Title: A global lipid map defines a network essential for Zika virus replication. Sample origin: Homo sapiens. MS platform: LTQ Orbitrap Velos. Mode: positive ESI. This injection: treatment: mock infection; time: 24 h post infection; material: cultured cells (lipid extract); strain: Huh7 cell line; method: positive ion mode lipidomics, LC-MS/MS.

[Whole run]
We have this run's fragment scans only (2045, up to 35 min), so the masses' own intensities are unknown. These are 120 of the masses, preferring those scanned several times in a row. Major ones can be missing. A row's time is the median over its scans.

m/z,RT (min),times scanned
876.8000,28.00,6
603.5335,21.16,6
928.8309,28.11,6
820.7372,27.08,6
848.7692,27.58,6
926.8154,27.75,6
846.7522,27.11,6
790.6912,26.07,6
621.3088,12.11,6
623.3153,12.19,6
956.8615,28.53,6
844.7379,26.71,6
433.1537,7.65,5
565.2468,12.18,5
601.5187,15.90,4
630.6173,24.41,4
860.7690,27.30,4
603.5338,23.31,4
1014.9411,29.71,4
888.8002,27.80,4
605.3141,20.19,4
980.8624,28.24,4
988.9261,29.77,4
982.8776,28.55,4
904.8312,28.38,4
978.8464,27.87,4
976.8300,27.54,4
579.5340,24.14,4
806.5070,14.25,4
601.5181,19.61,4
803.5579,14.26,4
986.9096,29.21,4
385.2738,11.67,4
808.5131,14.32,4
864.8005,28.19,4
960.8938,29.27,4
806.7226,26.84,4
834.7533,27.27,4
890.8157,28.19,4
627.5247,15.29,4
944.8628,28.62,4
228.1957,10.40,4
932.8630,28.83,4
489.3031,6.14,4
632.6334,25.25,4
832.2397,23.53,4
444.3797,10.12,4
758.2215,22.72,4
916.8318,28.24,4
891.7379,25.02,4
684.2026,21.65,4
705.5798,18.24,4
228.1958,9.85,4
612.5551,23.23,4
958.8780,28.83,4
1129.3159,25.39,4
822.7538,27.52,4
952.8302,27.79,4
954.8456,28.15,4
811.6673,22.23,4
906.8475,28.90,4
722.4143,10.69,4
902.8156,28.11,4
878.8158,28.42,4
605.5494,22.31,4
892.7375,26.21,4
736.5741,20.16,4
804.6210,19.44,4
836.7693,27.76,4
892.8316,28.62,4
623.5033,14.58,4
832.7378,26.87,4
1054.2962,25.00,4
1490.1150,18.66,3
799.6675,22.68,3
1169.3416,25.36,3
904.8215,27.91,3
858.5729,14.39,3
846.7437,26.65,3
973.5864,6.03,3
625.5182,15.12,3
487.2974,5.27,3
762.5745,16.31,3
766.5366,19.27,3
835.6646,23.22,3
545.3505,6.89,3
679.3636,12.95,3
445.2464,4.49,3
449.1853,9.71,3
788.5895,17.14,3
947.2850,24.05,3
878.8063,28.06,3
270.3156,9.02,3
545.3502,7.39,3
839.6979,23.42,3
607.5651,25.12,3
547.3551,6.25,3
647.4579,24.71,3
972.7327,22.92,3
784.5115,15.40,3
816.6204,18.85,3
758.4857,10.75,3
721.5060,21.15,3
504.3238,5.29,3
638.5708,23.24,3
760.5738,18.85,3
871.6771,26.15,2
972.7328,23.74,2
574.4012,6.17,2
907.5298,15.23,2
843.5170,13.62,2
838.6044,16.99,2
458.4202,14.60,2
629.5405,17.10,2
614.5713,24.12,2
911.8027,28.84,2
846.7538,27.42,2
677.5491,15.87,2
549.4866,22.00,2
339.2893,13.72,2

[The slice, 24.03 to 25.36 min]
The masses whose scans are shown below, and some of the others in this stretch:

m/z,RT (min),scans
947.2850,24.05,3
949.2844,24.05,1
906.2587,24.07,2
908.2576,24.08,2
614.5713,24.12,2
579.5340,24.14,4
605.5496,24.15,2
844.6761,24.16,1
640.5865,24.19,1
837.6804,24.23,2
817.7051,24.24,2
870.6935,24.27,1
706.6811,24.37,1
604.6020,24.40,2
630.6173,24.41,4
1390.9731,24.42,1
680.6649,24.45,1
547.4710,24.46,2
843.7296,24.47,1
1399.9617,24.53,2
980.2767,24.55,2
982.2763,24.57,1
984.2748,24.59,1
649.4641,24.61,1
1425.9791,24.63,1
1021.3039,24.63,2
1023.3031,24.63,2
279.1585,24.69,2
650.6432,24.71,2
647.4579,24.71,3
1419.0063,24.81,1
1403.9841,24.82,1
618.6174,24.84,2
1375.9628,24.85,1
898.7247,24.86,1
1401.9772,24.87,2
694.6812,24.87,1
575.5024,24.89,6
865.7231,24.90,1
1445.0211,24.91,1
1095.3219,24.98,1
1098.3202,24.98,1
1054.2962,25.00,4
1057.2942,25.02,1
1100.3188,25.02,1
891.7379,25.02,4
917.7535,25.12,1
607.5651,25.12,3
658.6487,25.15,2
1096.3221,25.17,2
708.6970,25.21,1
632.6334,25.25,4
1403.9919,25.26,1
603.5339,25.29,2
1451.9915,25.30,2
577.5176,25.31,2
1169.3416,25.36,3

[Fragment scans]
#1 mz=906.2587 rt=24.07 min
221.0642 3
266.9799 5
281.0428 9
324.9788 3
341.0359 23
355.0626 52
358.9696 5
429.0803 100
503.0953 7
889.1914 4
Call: Likely siloxane background ion. This scan alone may not settle the call. Confidence 0.93.

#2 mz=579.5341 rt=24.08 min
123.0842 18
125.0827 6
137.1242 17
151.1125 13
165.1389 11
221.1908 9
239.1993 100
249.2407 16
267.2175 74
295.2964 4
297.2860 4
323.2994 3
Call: Composition C37H71O4+; not identified further. This scan alone may not settle the call.

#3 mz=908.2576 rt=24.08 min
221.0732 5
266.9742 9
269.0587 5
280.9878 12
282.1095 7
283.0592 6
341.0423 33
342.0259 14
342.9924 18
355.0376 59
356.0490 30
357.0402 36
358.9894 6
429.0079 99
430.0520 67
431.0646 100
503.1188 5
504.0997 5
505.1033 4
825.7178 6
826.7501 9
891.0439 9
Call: Likely siloxane background ion. This scan alone may not settle the call. Confidence 0.93.

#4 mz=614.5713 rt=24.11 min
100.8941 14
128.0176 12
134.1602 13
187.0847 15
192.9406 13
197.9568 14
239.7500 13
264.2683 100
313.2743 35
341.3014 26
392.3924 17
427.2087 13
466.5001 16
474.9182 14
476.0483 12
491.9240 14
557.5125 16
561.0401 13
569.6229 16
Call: Best ion formula, uncertain: C37H76NO5+.

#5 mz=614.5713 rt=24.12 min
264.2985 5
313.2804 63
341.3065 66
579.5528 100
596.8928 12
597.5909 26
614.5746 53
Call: Composition C37H76NO5+; not identified further.

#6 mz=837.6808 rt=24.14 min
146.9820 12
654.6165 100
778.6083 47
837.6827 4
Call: Probably SM 42:1;O2, C47H95N2O6P, as [M+Na]+. Confidence 0.83.
Peaks: 837.6827: precursor; 778.6083: C44H86NNaO6P+; 146.9820: C2H5NaO4P+

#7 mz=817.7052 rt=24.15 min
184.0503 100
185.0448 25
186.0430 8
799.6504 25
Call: Tentatively the lipid SM 42:1;O2 (C47H95N2O6P, [M+H]+). The selected precursor is its M+2 isotope peak. Confidence 0.64.

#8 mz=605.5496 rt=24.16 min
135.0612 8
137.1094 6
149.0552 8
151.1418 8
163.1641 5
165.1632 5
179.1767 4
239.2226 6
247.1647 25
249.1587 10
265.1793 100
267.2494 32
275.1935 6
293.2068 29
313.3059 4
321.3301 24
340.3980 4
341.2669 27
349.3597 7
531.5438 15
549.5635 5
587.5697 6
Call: Composition C39H73O4+; not identified further. This scan alone may not settle the call.

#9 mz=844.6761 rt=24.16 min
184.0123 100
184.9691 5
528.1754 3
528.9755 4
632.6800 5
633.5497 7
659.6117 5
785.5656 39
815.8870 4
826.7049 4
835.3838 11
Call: Best ion formula, uncertain: C48H95NO8P+. This scan alone may not settle the call. Confidence 0.82.

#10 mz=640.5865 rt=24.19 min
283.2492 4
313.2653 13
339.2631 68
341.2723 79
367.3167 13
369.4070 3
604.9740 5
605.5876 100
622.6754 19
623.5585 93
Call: Best ion formula, uncertain: C39H78NO5+. Some main peaks are unassigned, so the spectrum may be mixed.

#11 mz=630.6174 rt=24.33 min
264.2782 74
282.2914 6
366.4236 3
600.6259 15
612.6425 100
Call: Composition C42H80NO2+; not identified further. This scan alone may not settle the call. Some main peaks are unassigned, so the spectrum may be mixed.

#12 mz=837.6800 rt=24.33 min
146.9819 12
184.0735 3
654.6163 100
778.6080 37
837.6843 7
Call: Probably SM 42:1;O2, C47H95N2O6P, as [M+Na]+. Confidence 0.83.
Peaks: 837.6843: precursor; 778.6080: C44H86NNaO6P+; 146.9819: C2H5NaO4P+

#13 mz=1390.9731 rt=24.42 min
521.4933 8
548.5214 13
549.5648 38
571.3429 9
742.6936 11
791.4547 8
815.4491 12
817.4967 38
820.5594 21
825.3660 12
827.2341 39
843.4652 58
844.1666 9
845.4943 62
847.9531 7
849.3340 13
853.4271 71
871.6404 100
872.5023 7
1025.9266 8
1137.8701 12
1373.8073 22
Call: Tentatively the lipid CL 66:4 (C75H138O17P2, [M+NH4]+).

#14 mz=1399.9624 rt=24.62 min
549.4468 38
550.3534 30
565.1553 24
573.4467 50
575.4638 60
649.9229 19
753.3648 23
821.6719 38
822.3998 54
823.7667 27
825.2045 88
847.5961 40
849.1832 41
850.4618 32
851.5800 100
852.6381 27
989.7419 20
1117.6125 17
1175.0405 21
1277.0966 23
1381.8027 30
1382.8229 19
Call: Best ion formula, uncertain: C77H141O17P2+. This ion alone may not settle the call. Some main peaks are unassigned, so the spectrum may be mixed.

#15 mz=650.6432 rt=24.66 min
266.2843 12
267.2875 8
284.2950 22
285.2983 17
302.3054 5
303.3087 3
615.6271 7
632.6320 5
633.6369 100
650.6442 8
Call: Composition C42H84NO3+; not identified further.

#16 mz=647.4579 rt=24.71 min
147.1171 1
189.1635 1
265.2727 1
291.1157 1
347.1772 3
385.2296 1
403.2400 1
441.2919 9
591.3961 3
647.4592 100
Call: Likely formula C42H63O3P ([M+H]+, ion C42H64O3P+). Confidence 0.96. Likely class: Benzene and substituted derivatives.
Peaks: 647.4592: precursor; 591.3961: C38H56O3P+; 403.2400: C24H36O3P+; 347.1772: C20H28O3P+; 189.1635: C14H21+; 147.1171: C11H15+
Possible structures for C42H63O3P [M+H]+ (probability): 42% Irgafos 168, CC(C)(C)c1ccc(OP(Oc2ccc(C(C)(C)C)cc2C(C)(C)C)Oc2ccc(C(C)(C)C)cc2C(C)(C)C)c(C(C)(C)C)c1; 3% tris(3,5-ditert-butylphenyl) phosphite, CC(C)(C)c1cc(OP(Oc2cc(C(C)(C)C)cc(C(C)(C)C)c2)Oc2cc(C(C)(C)C)cc(C(C)(C)C)c2)cc(C(C)(C)C)c1; 55% other

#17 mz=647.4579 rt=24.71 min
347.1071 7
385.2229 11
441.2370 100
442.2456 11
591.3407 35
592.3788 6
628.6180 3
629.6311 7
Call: Composition C42H64O3P+; not identified further. This scan alone may not settle the call.

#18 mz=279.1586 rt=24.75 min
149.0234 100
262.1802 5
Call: Likely formula C16H22O4 ([M+H]+, ion C16H23O4+). Confidence 0.77. Likely class: Benzene and substituted derivatives.
Peaks: 149.0234: C8H5O3+
Possible structures for C16H22O4 [M+H]+ (probability): 27% Diisobutyl phthalate, CC(C)COC(=O)c1ccccc1C(=O)OCC(C)C; 8% Dibutyl phthalate, CCCCOC(=O)c1ccccc1C(=O)OCCCC; 7% Octyl hydrogen phthalate, CCCCCCCCOC(=O)c1ccccc1C(=O)O; 58% other

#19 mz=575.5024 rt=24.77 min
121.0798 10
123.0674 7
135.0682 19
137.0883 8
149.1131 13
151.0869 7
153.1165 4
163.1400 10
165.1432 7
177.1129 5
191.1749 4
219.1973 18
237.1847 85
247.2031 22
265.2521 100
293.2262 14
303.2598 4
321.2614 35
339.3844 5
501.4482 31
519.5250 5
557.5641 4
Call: Best ion formula, uncertain: C37H67O4+. Confidence 0.56.
Peaks: 293.2262: C22H29+; 265.2521: C18H33O+; 237.1847: C15H25O2+

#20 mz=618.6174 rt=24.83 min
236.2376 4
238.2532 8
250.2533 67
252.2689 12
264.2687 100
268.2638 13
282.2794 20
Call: Cer 41:1;O2, C41H81NO3, [M+H-H2O]+; ceramide by its class-specific fragments. Sum composition; the individual chains are not resolved.
Peaks: 282.2794: C18H36NO+; 268.2638: C17H34NO+; 264.2687: C18H34N+; 252.2689: C17H34N+; 250.2533: C17H32N+; 238.2532: C16H32N+

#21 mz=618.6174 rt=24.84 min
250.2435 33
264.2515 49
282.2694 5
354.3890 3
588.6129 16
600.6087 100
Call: Likely formula C41H81NO3 ([M+H-H2O]+, ion C41H80NO2+). Confidence 0.92. Likely class: Sphingolipids. This scan alone may not settle the call.
Peaks: 600.6087: C41H78NO+

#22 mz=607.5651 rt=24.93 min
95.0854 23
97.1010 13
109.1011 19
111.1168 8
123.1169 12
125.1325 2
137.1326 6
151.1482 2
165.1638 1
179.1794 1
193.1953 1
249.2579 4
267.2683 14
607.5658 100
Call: Composition C39H75O4+; not identified further. Confidence 1.00. Likely class: Glycerolipids.
Peaks: 607.5658: precursor; 267.2683: C18H35O+; 249.2579: C18H33+; 165.1638: C12H21+; 151.1482: C11H19+; 137.1326: C10H17+; 125.1325: C9H17+; 123.1169: C9H15+; 111.1168: C8H15+; 109.1011: C8H13+; 97.1010: C7H13+; 95.0854: C7H11+

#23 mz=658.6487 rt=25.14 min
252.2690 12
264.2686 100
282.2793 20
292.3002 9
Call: Fragments are those of a ceramide. Mass fits Cer 18:1;O2/26:1, C44H85NO3, as [M+H-H2O]+. Double-bond positions are not determined.
Peaks: 292.3002: C20H38N+; 282.2793: C18H36NO+; 264.2686: C18H34N+; 252.2690: C17H34N+

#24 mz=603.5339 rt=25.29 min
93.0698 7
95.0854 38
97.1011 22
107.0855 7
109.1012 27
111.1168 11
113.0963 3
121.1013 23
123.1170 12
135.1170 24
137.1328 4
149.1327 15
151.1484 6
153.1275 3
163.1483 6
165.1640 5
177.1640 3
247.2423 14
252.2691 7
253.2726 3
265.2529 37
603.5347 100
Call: Composition C39H71O4+; not identified further. Confidence 1.00. Likely class: Glycerolipids.
Peaks: 603.5347: precursor; 265.2529: C18H33O+; 247.2423: C18H31+; 177.1640: C13H21+; 165.1640: C12H21+; 163.1483: C12H19+; 153.1275: C10H17O+; 151.1484: C11H19+; 149.1327: C11H17+; 137.1328: C10H17+; 135.1170: C10H15+; 123.1170: C9H15+; 121.1013: C9H13+; 113.0963: C7H13O+; 111.1168: C8H15+; 109.1012: C8H13+; 107.0855: C8H11+; 97.1011: C7H13+; 95.0854: C7H11+; 93.0698: C7H9+

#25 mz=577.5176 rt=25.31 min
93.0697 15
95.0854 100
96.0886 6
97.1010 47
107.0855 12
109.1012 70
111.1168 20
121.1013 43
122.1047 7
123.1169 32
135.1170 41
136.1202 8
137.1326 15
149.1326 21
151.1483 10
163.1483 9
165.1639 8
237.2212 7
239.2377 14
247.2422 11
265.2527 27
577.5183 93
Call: Composition C37H69O4+; not identified further. Confidence 1.00. Likely class: Glycerolipids.
Peaks: 577.5183: precursor; 265.2527: C18H33O+; 247.2422: C18H31+; 239.2377: C16H31O+; 237.2212: C16H29O+; 165.1639: C12H21+; 163.1483: C12H19+; 151.1483: C11H19+; 149.1326: C11H17+; 137.1326: C10H17+; 135.1170: C10H15+; 123.1169: C9H15+; 121.1013: C9H13+; 111.1168: C8H15+; 109.1012: C8H13+; 107.0855: C8H11+; 97.1010: C7H13+; 95.0854: C7H11+; 93.0697: C7H9+

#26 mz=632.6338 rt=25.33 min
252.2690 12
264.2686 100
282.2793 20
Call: [M+H-H2O]+ of Cer 18:1;O2/24:0, C42H83NO3 (rule-based lipid annotation).
Peaks: 282.2793: C18H36NO+; 264.2686: C18H34N+; 252.2690: C17H34N+

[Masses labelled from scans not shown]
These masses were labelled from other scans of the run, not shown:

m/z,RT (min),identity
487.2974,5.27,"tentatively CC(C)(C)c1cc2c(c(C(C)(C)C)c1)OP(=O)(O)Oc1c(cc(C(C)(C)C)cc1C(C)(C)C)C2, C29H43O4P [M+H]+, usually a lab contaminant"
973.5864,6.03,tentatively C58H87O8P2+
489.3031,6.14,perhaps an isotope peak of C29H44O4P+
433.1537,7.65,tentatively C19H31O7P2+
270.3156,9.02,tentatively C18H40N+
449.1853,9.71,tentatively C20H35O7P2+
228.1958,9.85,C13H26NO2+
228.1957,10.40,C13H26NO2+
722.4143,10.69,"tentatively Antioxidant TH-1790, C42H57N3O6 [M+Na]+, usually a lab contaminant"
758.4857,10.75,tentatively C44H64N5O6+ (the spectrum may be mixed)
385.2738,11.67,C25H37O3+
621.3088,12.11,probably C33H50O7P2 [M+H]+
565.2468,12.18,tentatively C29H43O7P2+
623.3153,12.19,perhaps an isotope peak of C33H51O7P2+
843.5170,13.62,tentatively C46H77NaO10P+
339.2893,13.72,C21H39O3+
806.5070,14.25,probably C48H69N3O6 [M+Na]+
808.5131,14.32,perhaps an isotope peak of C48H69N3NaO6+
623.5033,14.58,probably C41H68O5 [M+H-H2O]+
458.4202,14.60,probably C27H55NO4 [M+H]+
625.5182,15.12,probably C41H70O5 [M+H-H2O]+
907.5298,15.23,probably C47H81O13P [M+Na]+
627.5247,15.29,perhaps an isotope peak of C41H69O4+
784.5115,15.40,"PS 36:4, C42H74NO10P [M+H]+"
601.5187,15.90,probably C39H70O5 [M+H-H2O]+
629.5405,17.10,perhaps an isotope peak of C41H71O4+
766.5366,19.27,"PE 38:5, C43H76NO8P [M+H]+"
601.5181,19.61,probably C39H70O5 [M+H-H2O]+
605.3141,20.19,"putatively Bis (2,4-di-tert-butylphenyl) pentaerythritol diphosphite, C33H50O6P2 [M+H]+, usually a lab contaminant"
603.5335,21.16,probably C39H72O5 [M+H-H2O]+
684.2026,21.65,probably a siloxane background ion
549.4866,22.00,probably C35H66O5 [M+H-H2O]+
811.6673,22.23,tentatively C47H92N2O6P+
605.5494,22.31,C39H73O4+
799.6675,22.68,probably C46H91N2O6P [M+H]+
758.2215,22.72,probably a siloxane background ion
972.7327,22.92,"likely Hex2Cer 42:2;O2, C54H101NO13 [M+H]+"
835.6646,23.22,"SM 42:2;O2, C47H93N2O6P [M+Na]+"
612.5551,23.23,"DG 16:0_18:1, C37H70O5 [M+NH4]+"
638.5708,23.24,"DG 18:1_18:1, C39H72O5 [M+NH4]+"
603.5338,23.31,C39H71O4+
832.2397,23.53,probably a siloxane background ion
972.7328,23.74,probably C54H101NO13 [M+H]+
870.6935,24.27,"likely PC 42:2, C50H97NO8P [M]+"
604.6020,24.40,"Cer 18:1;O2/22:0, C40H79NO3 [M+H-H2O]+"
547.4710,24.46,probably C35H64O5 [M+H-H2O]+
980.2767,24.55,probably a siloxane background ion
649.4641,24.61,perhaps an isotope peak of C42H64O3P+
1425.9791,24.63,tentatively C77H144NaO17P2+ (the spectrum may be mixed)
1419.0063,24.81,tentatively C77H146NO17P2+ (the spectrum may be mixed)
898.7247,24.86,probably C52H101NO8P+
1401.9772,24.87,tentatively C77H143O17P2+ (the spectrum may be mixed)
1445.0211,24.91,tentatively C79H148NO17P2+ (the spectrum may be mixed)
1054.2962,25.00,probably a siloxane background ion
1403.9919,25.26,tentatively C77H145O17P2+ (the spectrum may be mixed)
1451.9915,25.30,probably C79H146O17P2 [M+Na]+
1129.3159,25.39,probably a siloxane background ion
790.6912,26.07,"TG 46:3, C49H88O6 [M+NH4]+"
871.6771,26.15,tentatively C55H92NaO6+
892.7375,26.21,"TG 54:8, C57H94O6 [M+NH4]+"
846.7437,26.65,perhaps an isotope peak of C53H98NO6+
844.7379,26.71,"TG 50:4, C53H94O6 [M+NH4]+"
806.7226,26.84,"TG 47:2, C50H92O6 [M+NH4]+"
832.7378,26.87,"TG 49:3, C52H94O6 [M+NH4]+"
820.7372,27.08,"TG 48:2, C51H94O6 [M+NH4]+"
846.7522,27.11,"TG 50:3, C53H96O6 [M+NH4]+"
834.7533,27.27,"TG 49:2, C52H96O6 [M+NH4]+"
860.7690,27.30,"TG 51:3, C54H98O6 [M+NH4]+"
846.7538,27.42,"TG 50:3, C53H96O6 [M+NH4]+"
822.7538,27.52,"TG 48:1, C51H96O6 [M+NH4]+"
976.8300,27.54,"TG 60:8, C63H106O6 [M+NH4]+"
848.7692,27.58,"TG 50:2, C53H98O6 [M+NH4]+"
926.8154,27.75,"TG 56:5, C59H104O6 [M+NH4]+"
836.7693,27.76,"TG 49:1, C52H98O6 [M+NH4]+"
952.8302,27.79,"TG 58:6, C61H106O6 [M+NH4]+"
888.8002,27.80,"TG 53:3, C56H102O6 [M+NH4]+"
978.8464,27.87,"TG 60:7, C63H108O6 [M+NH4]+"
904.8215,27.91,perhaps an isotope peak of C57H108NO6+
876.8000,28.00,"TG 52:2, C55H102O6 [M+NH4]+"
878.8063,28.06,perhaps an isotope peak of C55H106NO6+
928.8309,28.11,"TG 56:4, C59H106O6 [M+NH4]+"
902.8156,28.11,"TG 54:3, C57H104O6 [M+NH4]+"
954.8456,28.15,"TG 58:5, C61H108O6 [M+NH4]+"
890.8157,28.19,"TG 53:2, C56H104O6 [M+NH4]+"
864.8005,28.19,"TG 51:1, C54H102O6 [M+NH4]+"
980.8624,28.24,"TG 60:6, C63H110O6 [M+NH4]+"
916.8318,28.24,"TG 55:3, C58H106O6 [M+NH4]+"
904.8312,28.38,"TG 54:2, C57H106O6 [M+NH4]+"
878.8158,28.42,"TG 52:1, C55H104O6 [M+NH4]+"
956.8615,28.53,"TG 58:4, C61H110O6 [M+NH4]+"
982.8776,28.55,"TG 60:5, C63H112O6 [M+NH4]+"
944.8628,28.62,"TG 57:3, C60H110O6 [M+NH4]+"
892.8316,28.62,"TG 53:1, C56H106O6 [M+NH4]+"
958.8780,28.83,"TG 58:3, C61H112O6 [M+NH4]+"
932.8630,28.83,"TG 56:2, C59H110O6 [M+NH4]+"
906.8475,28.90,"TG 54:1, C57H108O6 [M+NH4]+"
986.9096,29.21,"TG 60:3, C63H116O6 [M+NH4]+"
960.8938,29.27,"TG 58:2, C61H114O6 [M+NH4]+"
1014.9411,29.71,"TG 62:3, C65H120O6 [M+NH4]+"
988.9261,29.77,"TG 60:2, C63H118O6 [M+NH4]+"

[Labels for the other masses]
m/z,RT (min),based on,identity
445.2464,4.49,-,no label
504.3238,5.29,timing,"probably [M+NH4]+ of the molecule that gives 487.2974 (C29H43O4P), usually a lab contaminant"
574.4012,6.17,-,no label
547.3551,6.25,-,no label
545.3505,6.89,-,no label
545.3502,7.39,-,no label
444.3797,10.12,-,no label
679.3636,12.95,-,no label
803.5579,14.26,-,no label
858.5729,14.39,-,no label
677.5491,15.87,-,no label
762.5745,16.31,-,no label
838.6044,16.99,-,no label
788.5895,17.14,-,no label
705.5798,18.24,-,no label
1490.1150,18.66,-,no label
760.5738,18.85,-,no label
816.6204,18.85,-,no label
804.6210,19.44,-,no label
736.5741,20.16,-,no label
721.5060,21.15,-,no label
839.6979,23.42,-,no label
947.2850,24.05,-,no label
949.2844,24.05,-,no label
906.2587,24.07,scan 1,probably a siloxane background ion
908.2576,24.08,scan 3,probably a siloxane background ion
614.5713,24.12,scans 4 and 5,tentatively C37H76NO5+
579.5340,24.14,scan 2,probably C37H71O4+
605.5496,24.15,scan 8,probably C39H73O4+
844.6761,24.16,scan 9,tentatively C48H95NO8P+
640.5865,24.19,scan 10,tentatively C39H78NO5+ (the spectrum may be mixed)
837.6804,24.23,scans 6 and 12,"likely SM 42:1;O2, C47H95N2O6P [M+Na]+"
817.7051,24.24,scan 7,perhaps an isotope peak of C47H96N2O6P+
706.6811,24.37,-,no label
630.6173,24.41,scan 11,probably C42H80NO2+ (the spectrum may be mixed)
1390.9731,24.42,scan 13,"tentatively CL 66:4, C75H138O17P2 [M+NH4]+"
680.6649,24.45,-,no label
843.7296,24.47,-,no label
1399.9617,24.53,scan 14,tentatively C77H141O17P2+ (the spectrum may be mixed)
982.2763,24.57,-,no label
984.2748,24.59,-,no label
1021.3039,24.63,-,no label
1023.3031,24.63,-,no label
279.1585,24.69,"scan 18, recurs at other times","probably C16H22O4 [M+H]+ (perhaps background, or a peak's tail)"
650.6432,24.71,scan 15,probably C42H84NO3+
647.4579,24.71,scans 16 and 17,probably C42H63O3P [M+H]+
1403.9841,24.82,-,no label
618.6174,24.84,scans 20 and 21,"Cer 41:1;O2, C41H81NO3 [M+H-H2O]+"
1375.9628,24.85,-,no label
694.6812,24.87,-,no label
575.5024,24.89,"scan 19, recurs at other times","tentatively C37H67O4+ (perhaps background, or a peak's tail)"
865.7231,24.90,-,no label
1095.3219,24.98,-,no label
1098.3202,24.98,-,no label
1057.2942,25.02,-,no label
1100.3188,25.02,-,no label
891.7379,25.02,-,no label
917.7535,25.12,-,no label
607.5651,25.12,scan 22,C39H75O4+
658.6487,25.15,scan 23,"Cer 18:1;O2/26:1, C44H85NO3 [M+H-H2O]+"
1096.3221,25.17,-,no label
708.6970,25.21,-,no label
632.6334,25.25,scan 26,"Cer 18:1;O2/24:0, C42H83NO3 [M+H-H2O]+"
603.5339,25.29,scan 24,C39H71O4+
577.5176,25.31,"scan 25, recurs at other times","C37H69O4+ (perhaps background, or a peak's tail)"
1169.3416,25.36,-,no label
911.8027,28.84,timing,probably [M+Na]+ of the molecule that gives 906.8475 (TG 54:1)

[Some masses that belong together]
- At 5.27 min, 2 masses probably come from one molecule, tentatively CC(C)(C)c1cc2c(c(C(C)(C)C)c1)OP(=O)(O)Oc1c(cc(C(C)(C)C)cc1C(C)(C)C)C2 (C29H43O4P), usually a lab contaminant: 487.2974 [M+H]+ and 504.3238 [M+NH4]+.
- At 28.90 min, 2 masses probably come from one molecule, TG 54:1 (C57H108O6): 906.8475 [M+NH4]+ and 911.8027 [M+Na]+.